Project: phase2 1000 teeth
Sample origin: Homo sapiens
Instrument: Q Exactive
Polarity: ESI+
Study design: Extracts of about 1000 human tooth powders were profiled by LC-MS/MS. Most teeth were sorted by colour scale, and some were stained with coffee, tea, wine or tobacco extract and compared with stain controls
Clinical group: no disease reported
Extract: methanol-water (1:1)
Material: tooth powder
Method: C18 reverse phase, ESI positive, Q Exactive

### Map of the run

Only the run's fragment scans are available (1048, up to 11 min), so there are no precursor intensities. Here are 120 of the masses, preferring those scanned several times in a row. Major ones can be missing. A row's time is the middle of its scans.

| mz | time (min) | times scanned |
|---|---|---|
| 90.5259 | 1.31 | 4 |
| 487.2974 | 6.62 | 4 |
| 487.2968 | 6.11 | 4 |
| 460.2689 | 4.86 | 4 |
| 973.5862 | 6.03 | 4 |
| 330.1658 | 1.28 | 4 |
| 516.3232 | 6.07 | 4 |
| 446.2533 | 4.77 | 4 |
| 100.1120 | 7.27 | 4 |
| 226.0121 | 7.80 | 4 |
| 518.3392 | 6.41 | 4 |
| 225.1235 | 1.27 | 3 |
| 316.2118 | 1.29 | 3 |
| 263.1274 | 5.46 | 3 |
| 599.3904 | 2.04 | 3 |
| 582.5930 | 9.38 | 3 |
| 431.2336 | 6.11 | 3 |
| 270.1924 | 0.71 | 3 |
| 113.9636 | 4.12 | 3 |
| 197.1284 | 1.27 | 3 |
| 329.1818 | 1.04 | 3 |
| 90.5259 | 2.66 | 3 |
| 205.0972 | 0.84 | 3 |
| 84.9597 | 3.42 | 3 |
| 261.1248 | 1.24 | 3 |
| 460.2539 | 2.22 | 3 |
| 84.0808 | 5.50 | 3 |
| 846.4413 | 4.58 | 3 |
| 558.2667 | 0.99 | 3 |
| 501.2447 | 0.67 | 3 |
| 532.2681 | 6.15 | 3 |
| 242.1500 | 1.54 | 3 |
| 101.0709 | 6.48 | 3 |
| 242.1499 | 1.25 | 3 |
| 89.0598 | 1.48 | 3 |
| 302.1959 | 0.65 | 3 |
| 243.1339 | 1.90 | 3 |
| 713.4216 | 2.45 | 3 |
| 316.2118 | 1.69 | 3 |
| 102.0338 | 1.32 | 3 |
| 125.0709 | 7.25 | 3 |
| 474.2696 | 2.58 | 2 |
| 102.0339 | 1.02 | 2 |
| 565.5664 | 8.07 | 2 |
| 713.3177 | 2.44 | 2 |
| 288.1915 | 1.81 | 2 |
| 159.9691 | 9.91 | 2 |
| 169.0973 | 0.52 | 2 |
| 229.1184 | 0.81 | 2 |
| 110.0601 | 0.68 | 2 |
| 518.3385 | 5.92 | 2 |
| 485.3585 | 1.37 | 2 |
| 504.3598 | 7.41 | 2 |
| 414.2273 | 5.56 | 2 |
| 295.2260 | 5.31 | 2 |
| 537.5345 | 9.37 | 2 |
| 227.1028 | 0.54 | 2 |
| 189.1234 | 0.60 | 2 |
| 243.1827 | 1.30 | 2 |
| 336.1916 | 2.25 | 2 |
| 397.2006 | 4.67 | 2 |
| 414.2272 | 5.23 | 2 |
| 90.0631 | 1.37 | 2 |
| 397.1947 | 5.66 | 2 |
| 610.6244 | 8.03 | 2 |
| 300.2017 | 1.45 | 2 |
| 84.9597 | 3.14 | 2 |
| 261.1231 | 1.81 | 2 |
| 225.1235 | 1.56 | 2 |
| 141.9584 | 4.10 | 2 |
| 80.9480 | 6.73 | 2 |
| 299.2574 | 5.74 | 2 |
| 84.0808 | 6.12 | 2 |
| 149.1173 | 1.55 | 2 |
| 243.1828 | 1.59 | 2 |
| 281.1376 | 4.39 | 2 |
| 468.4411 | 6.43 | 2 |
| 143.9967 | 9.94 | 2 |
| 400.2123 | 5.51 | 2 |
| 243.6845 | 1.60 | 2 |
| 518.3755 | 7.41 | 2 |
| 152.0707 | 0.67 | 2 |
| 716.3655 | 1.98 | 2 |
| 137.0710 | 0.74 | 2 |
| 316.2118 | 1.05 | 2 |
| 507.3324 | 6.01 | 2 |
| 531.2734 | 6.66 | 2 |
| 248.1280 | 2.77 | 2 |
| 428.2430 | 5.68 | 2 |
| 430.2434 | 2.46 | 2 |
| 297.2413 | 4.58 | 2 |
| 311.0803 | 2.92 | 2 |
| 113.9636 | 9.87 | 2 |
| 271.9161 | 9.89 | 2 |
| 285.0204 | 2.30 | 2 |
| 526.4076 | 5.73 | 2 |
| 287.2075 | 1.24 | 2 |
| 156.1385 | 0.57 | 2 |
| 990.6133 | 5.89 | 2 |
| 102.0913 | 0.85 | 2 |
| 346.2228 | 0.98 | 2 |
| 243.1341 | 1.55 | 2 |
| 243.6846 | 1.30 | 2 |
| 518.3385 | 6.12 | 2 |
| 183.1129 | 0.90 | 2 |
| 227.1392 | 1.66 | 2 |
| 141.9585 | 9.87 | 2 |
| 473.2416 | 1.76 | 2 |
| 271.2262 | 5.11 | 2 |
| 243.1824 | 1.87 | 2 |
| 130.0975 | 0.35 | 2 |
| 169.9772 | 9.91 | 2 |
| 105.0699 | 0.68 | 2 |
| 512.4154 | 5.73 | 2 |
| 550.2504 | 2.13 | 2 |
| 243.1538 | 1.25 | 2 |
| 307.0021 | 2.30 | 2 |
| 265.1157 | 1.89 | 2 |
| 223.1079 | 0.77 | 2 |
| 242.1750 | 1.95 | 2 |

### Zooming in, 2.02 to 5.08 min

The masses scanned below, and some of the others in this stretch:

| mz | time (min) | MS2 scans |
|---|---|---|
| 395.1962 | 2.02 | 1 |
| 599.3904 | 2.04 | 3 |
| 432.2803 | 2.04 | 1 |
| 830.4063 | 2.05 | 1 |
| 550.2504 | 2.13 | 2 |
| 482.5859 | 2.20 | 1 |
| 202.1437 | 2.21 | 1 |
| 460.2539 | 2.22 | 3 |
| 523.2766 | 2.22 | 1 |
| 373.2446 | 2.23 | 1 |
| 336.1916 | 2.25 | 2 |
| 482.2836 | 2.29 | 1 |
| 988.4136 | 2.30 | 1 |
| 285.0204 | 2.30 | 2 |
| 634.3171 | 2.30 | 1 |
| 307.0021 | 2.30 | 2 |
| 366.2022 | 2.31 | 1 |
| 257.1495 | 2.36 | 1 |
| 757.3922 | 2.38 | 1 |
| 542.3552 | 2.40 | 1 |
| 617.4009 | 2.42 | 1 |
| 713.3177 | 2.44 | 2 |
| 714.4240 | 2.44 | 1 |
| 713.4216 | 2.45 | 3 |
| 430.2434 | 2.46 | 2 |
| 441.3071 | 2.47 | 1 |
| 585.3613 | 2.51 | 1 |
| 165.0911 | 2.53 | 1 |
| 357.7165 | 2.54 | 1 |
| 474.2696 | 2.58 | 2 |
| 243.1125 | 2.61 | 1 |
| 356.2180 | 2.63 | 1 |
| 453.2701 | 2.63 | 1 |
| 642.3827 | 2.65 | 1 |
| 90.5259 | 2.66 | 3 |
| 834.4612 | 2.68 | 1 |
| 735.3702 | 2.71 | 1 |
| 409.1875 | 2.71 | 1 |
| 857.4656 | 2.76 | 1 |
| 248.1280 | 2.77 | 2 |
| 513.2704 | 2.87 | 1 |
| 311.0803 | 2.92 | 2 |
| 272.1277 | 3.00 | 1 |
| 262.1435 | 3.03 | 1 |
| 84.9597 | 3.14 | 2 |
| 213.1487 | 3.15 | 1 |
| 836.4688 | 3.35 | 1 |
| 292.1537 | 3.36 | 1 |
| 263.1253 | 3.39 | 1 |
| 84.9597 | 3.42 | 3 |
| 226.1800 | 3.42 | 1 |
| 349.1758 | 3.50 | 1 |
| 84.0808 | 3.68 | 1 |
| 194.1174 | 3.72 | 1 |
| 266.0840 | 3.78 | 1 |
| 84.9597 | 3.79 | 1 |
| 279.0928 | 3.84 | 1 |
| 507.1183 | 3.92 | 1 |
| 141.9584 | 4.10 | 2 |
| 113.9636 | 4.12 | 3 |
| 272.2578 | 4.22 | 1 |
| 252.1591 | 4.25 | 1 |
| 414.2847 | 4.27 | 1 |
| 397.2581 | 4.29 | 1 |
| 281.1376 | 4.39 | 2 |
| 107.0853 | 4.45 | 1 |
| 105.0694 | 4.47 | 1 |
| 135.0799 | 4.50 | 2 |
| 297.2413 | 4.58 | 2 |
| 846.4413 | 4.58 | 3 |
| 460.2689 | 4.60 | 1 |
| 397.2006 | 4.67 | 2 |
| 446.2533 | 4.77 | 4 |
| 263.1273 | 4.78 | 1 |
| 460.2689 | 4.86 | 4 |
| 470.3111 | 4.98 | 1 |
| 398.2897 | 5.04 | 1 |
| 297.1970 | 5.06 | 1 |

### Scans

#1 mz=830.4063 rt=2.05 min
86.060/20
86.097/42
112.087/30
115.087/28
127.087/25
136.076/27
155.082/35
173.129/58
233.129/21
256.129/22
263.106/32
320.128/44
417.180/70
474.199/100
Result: Low-mass fragments fit 155.082 C7H11N2O2+, 136.076 C8H10NO+, 115.087 C5H11N2O+, 86.097 C5H12N+, 86.060 C4H8NO+. Possible markers: 136.076 (tyrosine immonium), 86.097 (leucine or isoleucine immonium).

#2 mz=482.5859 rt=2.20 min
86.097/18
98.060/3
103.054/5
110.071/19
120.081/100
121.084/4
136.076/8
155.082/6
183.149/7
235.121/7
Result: Low-mass fragments fit 155.082 C7H11N2O2+, 120.081 C8H10N+, 86.097 C5H12N+. Possible markers: 120.081 (phenylalanine immonium), 86.097 (leucine or isoleucine immonium).

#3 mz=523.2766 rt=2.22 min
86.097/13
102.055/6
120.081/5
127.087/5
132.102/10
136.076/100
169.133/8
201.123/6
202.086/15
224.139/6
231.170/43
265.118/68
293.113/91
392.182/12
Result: Peaks explained: 293.113 C14H17N2O5+, 265.118 C13H17N2O4+, 136.076 C8H10NO+. Likely formula C25H38N4O8 ([M+H]+, ion C25H39N4O8+).

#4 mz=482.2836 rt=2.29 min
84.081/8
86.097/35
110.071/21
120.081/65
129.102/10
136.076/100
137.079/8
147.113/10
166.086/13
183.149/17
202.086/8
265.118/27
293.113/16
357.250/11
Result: Low-mass fragments fit 147.113 C6H15N2O2+, 120.081 C8H10N+, 86.097 C5H12N+, 84.081 C5H10N+. Possible markers: 120.081 (phenylalanine immonium), 86.097 (leucine or isoleucine immonium).

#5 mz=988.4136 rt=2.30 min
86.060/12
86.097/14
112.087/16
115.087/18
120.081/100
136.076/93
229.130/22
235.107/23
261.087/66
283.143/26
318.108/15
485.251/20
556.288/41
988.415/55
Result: Low-mass fragments fit 120.081 C8H10N+, 115.087 C5H11N2O+, 112.087 C5H10N3+, 86.097 C5H12N+, 86.060 C4H8NO+. Possible markers: 120.081 (phenylalanine immonium).

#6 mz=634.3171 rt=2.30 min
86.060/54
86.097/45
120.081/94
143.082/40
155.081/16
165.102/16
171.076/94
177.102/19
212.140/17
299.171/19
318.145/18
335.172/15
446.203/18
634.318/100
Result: Likely formula C29H43N7O9 ([M+H]+, ion C29H44N7O9+).

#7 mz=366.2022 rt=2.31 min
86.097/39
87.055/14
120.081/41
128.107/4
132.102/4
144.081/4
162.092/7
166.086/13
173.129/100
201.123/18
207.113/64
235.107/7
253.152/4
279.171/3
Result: Tentatively Ser-Leu-Phe, CC(C)CC(NC(=O)C(N)CO)C(=O)NC(Cc1ccccc1)C(=O)O or a related isomer (C18H27N3O5, [M+H]+). Class: Polypeptides.
Ranked candidates for C18H27N3O5 [M+H]+:
0.26 Ser-Leu-Phe, CC(C)CC(NC(=O)C(N)CO)C(=O)NC(Cc1ccccc1)C(=O)O
0.07 Ser-Ile-Phe, CCC(C)C(NC(=O)C(N)CO)C(=O)NC(Cc1ccccc1)C(=O)O
0.67 other

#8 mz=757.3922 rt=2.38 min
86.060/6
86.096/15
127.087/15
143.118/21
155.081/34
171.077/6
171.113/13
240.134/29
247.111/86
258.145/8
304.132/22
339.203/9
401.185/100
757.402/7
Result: Low-mass fragments fit 86.096 C5H12N+, 86.060 C4H8NO+.

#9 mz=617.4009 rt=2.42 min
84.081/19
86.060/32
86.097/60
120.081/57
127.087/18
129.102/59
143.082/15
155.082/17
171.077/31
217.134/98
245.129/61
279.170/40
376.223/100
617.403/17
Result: Fragment formulas: 376.223 C20H30N3O4+, 217.134 C13H17N2O+. Likely formula C32H52N6O6 ([M+H]+, ion C32H53N6O6+).
Ranked candidates for C32H52N6O6 [M+H]+:
0.08 CCC(C)C(N)C(=O)NC(CCCCN)C(=O)N1CCCC1C(=O)NC(Cc1ccccc1)C(=O)NC(CC(C)C)C(=O)O (in silico)
0.05 CCC(C)C(N)C(=O)NC(CCCCN)C(=O)N1CCCC1C(=O)NC(Cc1ccccc1)C(=O)NC(C(=O)O)C(C)CC (in silico)
0.87 other

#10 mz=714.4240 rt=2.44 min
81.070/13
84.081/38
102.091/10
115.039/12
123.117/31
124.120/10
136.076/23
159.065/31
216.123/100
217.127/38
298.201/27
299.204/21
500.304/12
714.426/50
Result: Low-mass fragments fit 123.117 C9H15+, 115.039 C5H7O3+, 84.081 C5H10N+, 81.070 C6H9+. Possible markers: 84.081 (lysine or pipecolate immonium).

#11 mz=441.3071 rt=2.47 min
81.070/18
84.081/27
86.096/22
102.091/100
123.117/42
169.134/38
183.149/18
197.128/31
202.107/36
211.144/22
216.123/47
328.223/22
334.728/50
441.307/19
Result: Likely formula C22H40N4O5 ([M+H]+, ion C22H41N4O5+). This scan alone may not settle the call.

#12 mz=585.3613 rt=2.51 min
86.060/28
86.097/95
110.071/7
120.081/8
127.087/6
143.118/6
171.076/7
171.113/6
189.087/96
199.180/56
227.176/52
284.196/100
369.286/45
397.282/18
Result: Assigned product ions: 369.286 C19H37N4O3+, 284.196 C14H26N3O3+, 227.176 C12H23N2O2+, 199.180 C11H23N2O+, 189.087 C7H13N2O4+, 86.097 C5H12N+. Best ion formula, uncertain: C27H49N6O8+.

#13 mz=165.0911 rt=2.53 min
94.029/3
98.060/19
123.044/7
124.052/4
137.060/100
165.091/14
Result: The ion is C10H13O2+. May be an in-source fragment.

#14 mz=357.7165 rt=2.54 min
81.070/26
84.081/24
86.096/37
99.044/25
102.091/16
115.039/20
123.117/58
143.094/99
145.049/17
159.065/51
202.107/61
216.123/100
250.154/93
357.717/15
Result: Low-mass fragments fit 123.117 C9H15+, 115.039 C5H7O3+, 86.096 C5H12N+, 84.081 C5H10N+, 81.070 C6H9+. Possible markers: 86.096 (leucine or isoleucine immonium), 84.081 (lysine or pipecolate immonium).

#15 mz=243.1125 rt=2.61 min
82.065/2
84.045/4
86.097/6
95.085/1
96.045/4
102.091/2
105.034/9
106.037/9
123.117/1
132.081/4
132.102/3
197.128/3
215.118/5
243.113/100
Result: Mass differences fit CO to 215.118. The ion is C14H15N2O2+. This scan alone may not settle the call.

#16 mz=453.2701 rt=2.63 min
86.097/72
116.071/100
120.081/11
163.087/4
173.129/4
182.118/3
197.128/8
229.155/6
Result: Assigned ions: 229.155 C11H21N2O3+, 197.128 C10H17N2O2+, 120.081 C8H10N+, 116.071 C5H10NO2+, 86.097 C5H12N+. The ion is C22H37N4O6+.

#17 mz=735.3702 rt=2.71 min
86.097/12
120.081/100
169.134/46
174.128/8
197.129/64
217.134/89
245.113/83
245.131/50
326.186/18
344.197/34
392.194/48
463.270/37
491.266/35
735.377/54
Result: Low-mass fragments fit 174.128 C12H16N+, 120.081 C8H10N+, 86.097 C5H12N+. Possible markers: 120.081 (phenylalanine immonium).

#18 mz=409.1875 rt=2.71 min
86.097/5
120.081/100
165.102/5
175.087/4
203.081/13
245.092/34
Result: Likely formula C22H24N4O4 ([M+H]+, ion C22H25N4O4+).
Ranked candidates for C22H24N4O4 [M+H]+:
0.50 NC(=O)C(Cc1ccccc1)NC(=O)CC1NC(=O)C(Cc2ccccc2)NC1=O
0.50 other

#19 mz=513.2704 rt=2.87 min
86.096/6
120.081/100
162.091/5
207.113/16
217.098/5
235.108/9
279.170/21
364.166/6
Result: Peaks explained: 279.170 C15H23N2O3+, 235.108 C12H15N2O3+, 207.113 C11H15N2O2+, 120.081 C8H10N+. Likely formula C27H36N4O6 ([M+H]+, ion C27H37N4O6+).
Ranked candidates for C27H36N4O6 [M+H]+:
0.07 CC(C)CC(NC(=O)C(Cc1ccccc1)NC(=O)C(CO)NC(=O)C(N)Cc1ccccc1)C(=O)O (in silico)
0.03 CCC(C)C(NC(=O)C(Cc1ccccc1)NC(=O)C(CO)NC(=O)C(N)Cc1ccccc1)C(=O)O (in silico)
0.90 other

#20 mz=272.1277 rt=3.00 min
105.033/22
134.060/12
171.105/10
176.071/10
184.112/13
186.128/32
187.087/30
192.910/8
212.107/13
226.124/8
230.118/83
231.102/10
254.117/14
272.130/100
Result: Mass differences fit H2O to 254.117, C2H2O to 230.118, C2H4O2 to 212.107, C3H2O3 to 186.128. Likely formula C16H17NO3 ([M+H]+, ion C16H18NO3+).

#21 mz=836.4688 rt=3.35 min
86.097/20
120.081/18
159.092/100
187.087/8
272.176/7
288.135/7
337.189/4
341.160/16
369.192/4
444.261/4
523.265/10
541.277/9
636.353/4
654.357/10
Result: Low-mass fragments fit 159.092 C10H11N2+, 120.081 C8H10N+, 86.097 C5H12N+. Possible markers: 159.092 (tryptophan immonium), 120.081 (phenylalanine immonium), 86.097 (leucine or isoleucine immonium).

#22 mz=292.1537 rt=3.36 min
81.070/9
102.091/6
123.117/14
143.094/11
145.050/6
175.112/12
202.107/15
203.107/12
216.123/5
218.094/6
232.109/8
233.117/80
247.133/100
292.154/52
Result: Peaks explained: 247.133 C15H19O3+, 233.117 C14H17O3+, 202.107 C9H16NO4+, 123.117 C9H15+. Best ion formula, uncertain: C16H22NO4+.

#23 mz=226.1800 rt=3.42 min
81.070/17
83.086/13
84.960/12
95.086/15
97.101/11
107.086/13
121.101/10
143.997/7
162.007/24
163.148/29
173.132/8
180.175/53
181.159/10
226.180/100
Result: The ion is C13H24NO2+.
Ranked candidates:
0.07 13-amino-13-oxotridecanoic acid, NC(=O)CCCCCCCCCCCC(=O)O as [M+H-H2O]+ (in silico)
0.04 12-cyanododecanoic acid, N#CCCCCCCCCCCCC(=O)O as [M+H]+
0.89 other

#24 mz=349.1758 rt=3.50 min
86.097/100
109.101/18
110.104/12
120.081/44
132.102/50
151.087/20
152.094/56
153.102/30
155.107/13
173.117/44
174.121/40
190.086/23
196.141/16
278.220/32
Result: Likely formula C18H24N2O5 ([M+H]+, ion C18H25N2O5+).

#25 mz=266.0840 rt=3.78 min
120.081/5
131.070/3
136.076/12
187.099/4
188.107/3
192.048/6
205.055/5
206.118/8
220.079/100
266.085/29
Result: Assigned product ions: 220.079 C12H14NOS+, 206.118 C12H16NO2+, 192.048 C10H10NOS+, 136.076 C8H10NO+, 120.081 C8H10N+. The ion is C13H16NO3S+.

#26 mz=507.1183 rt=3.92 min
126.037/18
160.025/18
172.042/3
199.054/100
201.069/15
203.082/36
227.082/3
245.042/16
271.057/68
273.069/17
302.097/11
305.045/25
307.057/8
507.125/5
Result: Likely formula C22H26N4O4S3 ([M+H]+, ion C22H27N4O4S3+).

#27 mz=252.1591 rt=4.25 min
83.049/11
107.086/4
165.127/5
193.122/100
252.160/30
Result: The ion is C14H22NO3+.

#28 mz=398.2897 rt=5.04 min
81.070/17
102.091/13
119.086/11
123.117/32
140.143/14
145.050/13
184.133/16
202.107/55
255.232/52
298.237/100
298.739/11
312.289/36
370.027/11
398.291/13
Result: Mass differences fit C3H2O3 to 312.289. Peaks explained: 312.289 C19H38NO2+, 298.237 C17H32NO3+, 255.232 C16H31O2+, 202.107 C9H16NO4+. Likely formula C22H39NO5 ([M+H]+, ion C22H40NO5+).

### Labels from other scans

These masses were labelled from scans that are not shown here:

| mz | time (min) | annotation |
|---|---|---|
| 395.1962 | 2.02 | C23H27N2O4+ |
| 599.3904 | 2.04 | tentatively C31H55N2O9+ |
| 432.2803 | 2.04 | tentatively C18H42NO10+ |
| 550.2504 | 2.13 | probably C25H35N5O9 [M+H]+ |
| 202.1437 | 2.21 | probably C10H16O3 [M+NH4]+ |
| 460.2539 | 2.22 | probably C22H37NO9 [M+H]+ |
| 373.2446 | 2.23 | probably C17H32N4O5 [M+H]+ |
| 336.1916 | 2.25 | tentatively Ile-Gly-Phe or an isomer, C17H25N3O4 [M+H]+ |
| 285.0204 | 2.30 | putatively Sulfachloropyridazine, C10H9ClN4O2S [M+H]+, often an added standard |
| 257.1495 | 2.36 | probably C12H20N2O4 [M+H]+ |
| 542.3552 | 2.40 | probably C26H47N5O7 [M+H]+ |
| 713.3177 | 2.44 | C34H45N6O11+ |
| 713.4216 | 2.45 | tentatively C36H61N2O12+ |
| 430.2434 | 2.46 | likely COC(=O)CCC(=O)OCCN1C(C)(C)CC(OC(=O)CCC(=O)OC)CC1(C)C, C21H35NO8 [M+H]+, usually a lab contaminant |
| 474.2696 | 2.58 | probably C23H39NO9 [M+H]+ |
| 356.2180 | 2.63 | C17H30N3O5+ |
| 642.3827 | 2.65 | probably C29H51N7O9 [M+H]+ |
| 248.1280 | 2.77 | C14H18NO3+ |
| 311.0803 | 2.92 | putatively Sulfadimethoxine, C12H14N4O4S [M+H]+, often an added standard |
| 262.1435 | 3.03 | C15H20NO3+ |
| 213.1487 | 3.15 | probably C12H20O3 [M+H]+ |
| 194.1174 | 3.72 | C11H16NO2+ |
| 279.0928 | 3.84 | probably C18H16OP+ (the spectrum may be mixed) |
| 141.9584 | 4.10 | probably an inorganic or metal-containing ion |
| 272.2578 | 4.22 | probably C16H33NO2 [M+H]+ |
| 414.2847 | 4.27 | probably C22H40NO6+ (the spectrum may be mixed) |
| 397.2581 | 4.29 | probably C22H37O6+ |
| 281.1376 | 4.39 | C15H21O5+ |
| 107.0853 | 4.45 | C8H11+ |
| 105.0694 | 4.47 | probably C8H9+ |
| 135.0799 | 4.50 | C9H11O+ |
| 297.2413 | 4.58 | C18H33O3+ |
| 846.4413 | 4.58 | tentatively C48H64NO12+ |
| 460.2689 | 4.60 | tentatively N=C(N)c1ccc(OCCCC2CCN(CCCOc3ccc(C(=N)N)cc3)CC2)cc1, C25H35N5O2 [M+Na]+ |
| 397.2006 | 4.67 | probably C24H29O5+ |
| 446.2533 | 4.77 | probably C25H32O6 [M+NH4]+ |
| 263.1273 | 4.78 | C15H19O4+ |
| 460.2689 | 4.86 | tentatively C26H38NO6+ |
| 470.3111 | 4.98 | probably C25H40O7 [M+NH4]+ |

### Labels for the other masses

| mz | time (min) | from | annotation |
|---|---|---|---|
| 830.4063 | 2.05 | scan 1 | unlabelled |
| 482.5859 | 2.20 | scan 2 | unlabelled |
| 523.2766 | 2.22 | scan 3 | probably C25H38N4O8 [M+H]+ |
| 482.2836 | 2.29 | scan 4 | unlabelled |
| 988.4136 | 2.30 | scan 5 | unlabelled |
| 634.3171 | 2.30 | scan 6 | probably C29H43N7O9 [M+H]+ |
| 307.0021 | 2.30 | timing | probably [M+Na]+ of the molecule that gives 285.0204 (putatively Sulfachloropyridazine), often an added standard |
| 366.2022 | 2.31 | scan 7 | tentatively Ser-Leu-Phe or an isomer, C18H27N3O5 [M+H]+ |
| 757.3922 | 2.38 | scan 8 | unlabelled |
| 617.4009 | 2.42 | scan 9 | probably C32H52N6O6 [M+H]+ |
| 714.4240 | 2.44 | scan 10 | unlabelled |
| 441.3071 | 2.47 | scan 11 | probably C22H40N4O5 [M+H]+ |
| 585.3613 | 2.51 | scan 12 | tentatively C27H49N6O8+ |
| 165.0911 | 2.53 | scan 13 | C10H13O2+ |
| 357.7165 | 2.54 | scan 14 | unlabelled |
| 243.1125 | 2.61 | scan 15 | probably C14H15N2O2+ |
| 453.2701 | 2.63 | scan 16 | C22H37N4O6+ |
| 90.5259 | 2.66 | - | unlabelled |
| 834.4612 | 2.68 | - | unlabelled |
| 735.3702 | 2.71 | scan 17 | unlabelled |
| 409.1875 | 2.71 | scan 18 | probably C22H24N4O4 [M+H]+ |
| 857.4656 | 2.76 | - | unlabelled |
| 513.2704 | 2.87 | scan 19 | probably C27H36N4O6 [M+H]+ |
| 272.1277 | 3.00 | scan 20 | probably C16H17NO3 [M+H]+ |
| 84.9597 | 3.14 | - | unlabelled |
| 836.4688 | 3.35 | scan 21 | unlabelled |
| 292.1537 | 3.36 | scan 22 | tentatively C16H22NO4+ |
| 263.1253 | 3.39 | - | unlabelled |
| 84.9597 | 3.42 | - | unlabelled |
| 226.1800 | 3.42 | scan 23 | C13H24NO2+ |
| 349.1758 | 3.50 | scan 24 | probably C18H24N2O5 [M+H]+ |
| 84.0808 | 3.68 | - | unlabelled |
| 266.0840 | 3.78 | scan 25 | C13H16NO3S+ |
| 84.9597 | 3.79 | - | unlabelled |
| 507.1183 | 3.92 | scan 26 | probably C22H26N4O4S3 [M+H]+ |
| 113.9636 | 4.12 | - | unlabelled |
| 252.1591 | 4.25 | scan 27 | C14H22NO3+ |
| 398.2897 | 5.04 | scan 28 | probably C22H39NO5 [M+H]+ |
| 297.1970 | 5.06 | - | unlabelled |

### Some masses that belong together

- At 2.30 min, 2 masses probably come from one molecule, putatively Sulfachloropyridazine (C10H9ClN4O2S), often an added standard: 285.0204 [M+H]+ and 307.0021 [M+Na]+.